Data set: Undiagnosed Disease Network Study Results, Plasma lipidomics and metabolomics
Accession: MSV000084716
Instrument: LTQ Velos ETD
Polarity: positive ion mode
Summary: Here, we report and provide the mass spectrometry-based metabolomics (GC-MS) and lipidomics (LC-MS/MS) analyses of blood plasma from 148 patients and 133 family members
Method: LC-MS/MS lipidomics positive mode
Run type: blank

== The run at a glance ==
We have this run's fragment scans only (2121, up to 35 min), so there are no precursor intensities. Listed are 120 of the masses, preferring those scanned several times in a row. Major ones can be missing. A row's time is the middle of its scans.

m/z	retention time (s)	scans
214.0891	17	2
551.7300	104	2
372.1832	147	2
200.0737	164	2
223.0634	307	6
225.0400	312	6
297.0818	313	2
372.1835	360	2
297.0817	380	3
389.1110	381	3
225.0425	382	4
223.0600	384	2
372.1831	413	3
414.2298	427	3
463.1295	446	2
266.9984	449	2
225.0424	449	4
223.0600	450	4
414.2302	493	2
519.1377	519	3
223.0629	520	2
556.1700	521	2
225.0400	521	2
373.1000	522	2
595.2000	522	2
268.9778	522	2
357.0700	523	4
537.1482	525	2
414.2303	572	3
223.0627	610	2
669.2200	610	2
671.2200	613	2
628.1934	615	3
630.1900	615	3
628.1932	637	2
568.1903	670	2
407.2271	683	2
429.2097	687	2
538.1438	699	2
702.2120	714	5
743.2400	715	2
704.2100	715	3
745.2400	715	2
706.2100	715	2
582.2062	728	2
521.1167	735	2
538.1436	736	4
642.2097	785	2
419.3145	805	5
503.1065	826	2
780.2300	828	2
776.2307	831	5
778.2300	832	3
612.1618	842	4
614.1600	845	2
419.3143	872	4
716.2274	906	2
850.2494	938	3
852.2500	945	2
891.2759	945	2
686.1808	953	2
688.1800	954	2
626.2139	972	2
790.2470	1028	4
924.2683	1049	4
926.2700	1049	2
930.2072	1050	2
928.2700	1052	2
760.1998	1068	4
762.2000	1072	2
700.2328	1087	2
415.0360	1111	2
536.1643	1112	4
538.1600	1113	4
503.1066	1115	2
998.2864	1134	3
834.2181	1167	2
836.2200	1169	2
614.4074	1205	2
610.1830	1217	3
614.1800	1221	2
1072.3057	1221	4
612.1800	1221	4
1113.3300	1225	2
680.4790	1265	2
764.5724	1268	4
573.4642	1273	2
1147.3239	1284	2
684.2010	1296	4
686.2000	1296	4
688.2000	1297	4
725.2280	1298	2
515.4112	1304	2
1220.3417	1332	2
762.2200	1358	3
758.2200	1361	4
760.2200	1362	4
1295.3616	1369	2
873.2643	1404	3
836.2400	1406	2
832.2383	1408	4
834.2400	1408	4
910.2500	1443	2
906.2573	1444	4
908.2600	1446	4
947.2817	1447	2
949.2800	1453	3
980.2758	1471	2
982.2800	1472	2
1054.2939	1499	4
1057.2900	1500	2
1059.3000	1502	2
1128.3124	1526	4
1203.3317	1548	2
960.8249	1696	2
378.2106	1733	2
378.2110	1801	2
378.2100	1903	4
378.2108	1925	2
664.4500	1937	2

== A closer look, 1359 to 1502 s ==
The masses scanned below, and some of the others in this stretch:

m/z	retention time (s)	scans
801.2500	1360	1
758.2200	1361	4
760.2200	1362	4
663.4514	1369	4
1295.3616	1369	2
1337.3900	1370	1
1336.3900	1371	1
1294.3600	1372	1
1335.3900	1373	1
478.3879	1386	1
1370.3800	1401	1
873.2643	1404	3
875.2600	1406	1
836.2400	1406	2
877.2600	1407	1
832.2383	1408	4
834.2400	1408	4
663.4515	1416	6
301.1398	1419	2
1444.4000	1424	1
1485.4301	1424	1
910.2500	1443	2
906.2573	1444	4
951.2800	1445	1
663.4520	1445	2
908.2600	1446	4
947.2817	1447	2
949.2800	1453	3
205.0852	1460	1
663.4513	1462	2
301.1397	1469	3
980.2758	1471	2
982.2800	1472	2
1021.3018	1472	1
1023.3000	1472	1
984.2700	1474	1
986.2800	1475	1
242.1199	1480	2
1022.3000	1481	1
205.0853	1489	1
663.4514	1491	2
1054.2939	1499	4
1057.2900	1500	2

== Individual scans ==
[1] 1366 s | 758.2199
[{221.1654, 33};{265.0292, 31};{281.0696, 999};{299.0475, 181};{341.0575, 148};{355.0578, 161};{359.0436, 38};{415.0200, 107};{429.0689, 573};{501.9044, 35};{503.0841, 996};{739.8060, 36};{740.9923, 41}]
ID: Likely siloxane background ion. A better scan would help confirm this. Confidence 0.93.

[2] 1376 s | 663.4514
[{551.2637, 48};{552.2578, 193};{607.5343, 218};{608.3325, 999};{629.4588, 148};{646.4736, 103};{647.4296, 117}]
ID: Ion formula C42H64O4P+; adduct and structure open. A better scan would help confirm this. Much of the strong signal is not assigned to this ion.

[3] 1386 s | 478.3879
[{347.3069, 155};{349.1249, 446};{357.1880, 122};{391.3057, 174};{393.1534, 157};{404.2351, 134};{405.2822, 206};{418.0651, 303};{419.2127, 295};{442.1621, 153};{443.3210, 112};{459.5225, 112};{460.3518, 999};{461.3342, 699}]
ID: Ion formula probably C29H52NO4+. Much of the strong signal is not assigned to this ion.

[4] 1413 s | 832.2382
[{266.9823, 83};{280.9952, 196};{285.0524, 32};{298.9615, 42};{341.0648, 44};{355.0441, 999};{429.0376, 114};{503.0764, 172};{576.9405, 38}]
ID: Likely siloxane background ion. A better scan would help confirm this. Confidence 0.93.

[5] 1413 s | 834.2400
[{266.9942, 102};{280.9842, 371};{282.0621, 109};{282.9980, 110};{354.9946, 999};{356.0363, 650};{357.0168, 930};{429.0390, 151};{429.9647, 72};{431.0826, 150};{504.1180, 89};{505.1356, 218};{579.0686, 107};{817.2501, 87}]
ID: Likely siloxane background ion. A better scan would help confirm this. Confidence 0.93.

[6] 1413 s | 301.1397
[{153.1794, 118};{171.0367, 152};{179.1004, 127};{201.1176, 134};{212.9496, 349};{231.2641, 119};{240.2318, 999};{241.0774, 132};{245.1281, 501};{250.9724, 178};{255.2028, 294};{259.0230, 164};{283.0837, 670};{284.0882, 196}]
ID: Ion formula C16H22NaO4+; adduct and structure open. Another ion of the same compound would help confirm this.

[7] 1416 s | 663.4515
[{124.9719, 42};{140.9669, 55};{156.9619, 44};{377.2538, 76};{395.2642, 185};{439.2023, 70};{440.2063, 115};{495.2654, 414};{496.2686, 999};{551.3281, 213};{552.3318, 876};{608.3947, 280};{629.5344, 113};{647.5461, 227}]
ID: Likely Tris(2,4-di-tert-butylphenyl)phosphate, CC(C)(C)c1ccc(OP(=O)(Oc2ccc(C(C)(C)C)cc2C(C)(C)C)Oc2ccc(C(C)(C)C)cc2C(C)(C)C)c(C(C)(C)C)c1 (C42H63O4P, [M+H]+).

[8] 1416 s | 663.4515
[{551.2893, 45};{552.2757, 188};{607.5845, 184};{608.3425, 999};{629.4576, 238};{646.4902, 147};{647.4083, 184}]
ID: Ion formula C42H64O4P+; adduct and structure open. A better scan would help confirm this. Much of the strong signal is not assigned to this ion.

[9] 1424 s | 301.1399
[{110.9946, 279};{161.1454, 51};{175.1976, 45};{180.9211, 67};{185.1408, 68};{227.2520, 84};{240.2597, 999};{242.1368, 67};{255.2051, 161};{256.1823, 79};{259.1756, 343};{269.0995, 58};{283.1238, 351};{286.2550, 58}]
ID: Ion formula C16H22NaO4+; adduct and structure open. Another ion of the same compound would help confirm this.

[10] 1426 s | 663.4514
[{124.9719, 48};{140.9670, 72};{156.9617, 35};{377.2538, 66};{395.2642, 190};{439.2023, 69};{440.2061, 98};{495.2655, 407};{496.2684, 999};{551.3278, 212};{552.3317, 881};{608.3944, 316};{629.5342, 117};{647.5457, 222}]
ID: Likely Tris(2,4-di-tert-butylphenyl)phosphate, CC(C)(C)c1ccc(OP(=O)(Oc2ccc(C(C)(C)C)cc2C(C)(C)C)Oc2ccc(C(C)(C)C)cc2C(C)(C)C)c(C(C)(C)C)c1 (C42H63O4P, [M+H]+).

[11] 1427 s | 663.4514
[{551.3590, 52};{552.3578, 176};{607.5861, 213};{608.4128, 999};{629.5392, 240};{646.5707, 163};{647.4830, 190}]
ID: Likely Tris(2,4-di-tert-butylphenyl)phosphate, CC(C)(C)c1ccc(OP(=O)(Oc2ccc(C(C)(C)C)cc2C(C)(C)C)Oc2ccc(C(C)(C)C)cc2C(C)(C)C)c(C(C)(C)C)c1 (C42H63O4P, [M+H]+). Confidence 0.77. Class: Organic phosphoric acids and derivatives. A better scan would help confirm this.
Candidates for C42H63O4P [M+H]+, with the chance of each:
- Tris(2,4-di-tert-butylphenyl)phosphate, CC(C)(C)c1ccc(OP(=O)(Oc2ccc(C(C)(C)C)cc2C(C)(C)C)Oc2ccc(C(C)(C)C)cc2C(C)(C)C)c(C(C)(C)C)c1, p=0.77
- other, p=0.23

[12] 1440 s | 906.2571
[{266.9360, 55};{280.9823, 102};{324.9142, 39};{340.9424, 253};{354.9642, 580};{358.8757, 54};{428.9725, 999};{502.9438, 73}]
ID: Likely siloxane background ion. A better scan would help confirm this. Confidence 0.93.

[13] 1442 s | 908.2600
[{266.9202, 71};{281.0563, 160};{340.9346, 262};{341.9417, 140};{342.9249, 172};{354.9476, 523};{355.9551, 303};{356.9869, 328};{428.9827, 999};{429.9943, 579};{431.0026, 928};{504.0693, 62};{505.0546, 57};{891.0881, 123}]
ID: Likely siloxane background ion. A better scan would help confirm this. Confidence 0.93.

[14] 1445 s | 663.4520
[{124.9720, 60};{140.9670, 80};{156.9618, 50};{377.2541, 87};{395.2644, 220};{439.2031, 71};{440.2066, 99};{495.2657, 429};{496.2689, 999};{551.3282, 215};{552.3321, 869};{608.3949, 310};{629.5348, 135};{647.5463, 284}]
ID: Assigned ions: 551.3282 C34H48O4P+, 495.2657 C30H40O4P+, 439.2031 C26H32O4P+. Likely Tris(2,4-di-tert-butylphenyl)phosphate, CC(C)(C)c1ccc(OP(=O)(Oc2ccc(C(C)(C)C)cc2C(C)(C)C)Oc2ccc(C(C)(C)C)cc2C(C)(C)C)c(C(C)(C)C)c1 (C42H63O4P, [M+H]+). Confidence 0.79.
Candidates for C42H63O4P [M+H]+, with the chance of each:
- Tris(2,4-di-tert-butylphenyl)phosphate, CC(C)(C)c1ccc(OP(=O)(Oc2ccc(C(C)(C)C)cc2C(C)(C)C)Oc2ccc(C(C)(C)C)cc2C(C)(C)C)c(C(C)(C)C)c1, p=0.79
- other, p=0.21

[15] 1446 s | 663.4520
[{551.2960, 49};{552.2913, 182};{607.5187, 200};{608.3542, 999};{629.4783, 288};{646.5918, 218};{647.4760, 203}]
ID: Ion formula C42H64O4P+; adduct and structure open. A better scan would help confirm this. Much of the strong signal is not assigned to this ion.

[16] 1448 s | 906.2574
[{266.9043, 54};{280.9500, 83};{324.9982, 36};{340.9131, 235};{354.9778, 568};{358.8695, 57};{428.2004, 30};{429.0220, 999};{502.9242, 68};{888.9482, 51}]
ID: Likely siloxane background ion. A better scan would help confirm this. Confidence 0.93.

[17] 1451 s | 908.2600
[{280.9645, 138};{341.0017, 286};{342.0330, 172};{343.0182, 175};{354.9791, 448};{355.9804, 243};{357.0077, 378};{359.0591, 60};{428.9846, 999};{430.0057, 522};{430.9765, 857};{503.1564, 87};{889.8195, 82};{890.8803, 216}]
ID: Likely siloxane background ion. A better scan would help confirm this. Confidence 0.93.

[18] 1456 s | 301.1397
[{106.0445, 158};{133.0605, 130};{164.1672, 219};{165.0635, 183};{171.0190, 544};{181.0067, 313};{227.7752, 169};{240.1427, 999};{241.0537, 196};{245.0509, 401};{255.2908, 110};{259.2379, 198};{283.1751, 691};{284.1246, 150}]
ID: Ion formula C16H22NaO4+; adduct and structure open. Another ion of the same compound would help confirm this.

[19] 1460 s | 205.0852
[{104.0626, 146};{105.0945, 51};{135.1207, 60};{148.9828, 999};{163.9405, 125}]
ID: Ion formula probably C12H13O3+. A better scan would help confirm this. Much of the strong signal is not assigned to this ion.

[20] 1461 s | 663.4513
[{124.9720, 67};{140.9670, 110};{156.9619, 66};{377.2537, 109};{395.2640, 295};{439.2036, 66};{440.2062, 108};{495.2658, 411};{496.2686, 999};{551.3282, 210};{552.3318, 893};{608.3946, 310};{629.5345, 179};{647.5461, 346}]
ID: Ion formula probably C42H64O4P+. Much of the strong signal is not assigned to this ion.

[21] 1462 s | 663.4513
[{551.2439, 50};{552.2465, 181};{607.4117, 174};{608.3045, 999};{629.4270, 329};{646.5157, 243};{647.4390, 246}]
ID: Ion formula C42H64O4P+; adduct and structure open. A better scan would help confirm this. Much of the strong signal is not assigned to this ion.

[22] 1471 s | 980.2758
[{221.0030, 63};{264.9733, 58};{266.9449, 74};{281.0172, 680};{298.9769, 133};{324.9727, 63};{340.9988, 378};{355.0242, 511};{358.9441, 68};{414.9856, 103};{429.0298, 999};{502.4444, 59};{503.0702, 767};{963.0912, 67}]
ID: Ion C45H51NNaO22+, likely [M+Na]+ of C45H51NO22; structure open. A better scan would help confirm this. Confidence 0.90.

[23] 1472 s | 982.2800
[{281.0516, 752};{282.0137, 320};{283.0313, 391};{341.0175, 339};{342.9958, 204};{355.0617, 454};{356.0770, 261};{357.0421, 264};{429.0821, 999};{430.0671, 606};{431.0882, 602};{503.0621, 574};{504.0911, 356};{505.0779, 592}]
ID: Ion formula probably C43H52NO25+. Confidence 0.57.

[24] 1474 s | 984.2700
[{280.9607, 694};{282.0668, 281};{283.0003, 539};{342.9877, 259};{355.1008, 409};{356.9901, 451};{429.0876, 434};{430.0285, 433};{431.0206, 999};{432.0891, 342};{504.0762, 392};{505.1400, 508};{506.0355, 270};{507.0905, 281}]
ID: Likely siloxane background ion. A better scan would help confirm this. Confidence 0.91.

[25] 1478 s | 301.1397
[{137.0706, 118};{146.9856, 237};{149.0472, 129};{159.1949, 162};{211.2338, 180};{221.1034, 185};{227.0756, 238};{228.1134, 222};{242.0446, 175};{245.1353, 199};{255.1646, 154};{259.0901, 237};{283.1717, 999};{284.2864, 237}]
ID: Ion formula probably C16H22NaO4+. A better scan would help confirm this.

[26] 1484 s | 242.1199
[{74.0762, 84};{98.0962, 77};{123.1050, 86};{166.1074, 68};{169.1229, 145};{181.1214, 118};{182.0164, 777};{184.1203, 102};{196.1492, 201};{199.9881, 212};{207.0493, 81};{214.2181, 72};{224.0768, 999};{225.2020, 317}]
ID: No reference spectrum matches. No formula scored well. By mass alone: 169.1229 C10H17O2+, 98.0962 C6H12N+.

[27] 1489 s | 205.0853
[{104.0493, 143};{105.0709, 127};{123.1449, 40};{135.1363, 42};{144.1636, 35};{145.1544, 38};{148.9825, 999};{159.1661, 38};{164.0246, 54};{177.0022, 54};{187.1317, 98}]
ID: Ion formula probably C12H13O3+. A better scan would help confirm this. Much of the strong signal is not assigned to this ion.

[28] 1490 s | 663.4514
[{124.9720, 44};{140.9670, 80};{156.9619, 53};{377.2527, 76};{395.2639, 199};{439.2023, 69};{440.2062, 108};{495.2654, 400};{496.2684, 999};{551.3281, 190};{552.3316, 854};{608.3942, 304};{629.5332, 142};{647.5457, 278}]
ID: Peaks explained: 551.3281 C34H48O4P+, 495.2654 C30H40O4P+, 439.2023 C26H32O4P+. Likely Tris(2,4-di-tert-butylphenyl)phosphate, CC(C)(C)c1ccc(OP(=O)(Oc2ccc(C(C)(C)C)cc2C(C)(C)C)Oc2ccc(C(C)(C)C)cc2C(C)(C)C)c(C(C)(C)C)c1 (C42H63O4P, [M+H]+).

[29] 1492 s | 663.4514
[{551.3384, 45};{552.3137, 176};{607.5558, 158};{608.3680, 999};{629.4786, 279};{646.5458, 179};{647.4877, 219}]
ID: Ion formula C42H64O4P+; adduct and structure open. A better scan would help confirm this. Much of the strong signal is not assigned to this ion.

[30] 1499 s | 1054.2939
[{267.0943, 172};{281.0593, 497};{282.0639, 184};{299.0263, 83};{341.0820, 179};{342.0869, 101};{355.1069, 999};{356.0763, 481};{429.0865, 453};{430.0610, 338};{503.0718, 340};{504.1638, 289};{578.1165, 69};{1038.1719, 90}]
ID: Likely siloxane background ion. A better scan would help confirm this. Confidence 0.93.

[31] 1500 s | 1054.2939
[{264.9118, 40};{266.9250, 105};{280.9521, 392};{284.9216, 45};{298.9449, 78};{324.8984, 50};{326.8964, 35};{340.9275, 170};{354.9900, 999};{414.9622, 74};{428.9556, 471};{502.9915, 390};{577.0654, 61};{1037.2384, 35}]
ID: Likely siloxane background ion. A better scan would help confirm this. Confidence 0.93.

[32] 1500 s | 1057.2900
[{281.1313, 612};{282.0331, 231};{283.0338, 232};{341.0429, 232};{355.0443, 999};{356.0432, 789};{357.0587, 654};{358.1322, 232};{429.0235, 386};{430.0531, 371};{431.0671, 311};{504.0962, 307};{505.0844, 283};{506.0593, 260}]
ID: Likely siloxane background ion. A better scan would help confirm this. Confidence 0.93.

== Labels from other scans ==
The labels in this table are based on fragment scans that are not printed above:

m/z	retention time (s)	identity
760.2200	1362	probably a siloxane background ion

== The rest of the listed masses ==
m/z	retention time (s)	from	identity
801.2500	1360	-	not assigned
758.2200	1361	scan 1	probably a siloxane background ion
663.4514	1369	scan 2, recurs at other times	probably C42H64O4P+ (the spectrum may be mixed) (perhaps background, or a peak's tail)
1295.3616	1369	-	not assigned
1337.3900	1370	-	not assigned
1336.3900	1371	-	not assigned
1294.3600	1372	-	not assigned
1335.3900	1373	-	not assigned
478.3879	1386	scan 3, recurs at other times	tentatively C29H52NO4+ (the spectrum may be mixed) (perhaps background, or a peak's tail)
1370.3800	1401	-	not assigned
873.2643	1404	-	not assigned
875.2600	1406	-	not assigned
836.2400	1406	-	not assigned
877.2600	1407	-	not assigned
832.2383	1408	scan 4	probably a siloxane background ion
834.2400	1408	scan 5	probably a siloxane background ion
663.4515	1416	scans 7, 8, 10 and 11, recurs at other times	likely Tris(2,4-di-tert-butylphenyl)phosphate, C42H63O4P [M+H]+, usually a lab contaminant (perhaps background, or a peak's tail)
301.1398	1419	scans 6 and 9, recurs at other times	probably C16H22NaO4+ (perhaps background, or a peak's tail)
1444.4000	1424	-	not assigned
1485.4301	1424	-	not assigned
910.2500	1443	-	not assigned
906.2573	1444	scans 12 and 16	probably a siloxane background ion
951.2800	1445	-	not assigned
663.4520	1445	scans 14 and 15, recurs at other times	likely Tris(2,4-di-tert-butylphenyl)phosphate, C42H63O4P [M+H]+, usually a lab contaminant (perhaps background, or a peak's tail)
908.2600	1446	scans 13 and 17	probably a siloxane background ion
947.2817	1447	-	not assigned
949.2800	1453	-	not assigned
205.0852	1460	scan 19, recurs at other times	tentatively C12H13O3+ (the spectrum may be mixed) (perhaps background, or a peak's tail)
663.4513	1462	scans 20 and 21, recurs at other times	tentatively C42H64O4P+ (the spectrum may be mixed) (perhaps background, or a peak's tail)
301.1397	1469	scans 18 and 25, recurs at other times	probably C16H22NaO4+ (perhaps background, or a peak's tail)
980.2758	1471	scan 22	probably C45H51NO22 [M+Na]+
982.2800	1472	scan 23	tentatively C43H52NO25+
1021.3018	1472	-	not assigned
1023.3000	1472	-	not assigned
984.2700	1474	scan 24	probably a siloxane background ion
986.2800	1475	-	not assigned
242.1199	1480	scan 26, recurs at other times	not assigned (perhaps background, or a peak's tail)
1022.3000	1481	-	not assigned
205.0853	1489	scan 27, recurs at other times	tentatively C12H13O3+ (the spectrum may be mixed) (perhaps background, or a peak's tail)
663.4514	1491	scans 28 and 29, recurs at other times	likely Tris(2,4-di-tert-butylphenyl)phosphate, C42H63O4P [M+H]+, usually a lab contaminant (perhaps background, or a peak's tail)
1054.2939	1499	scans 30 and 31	probably a siloxane background ion
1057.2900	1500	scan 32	probably a siloxane background ion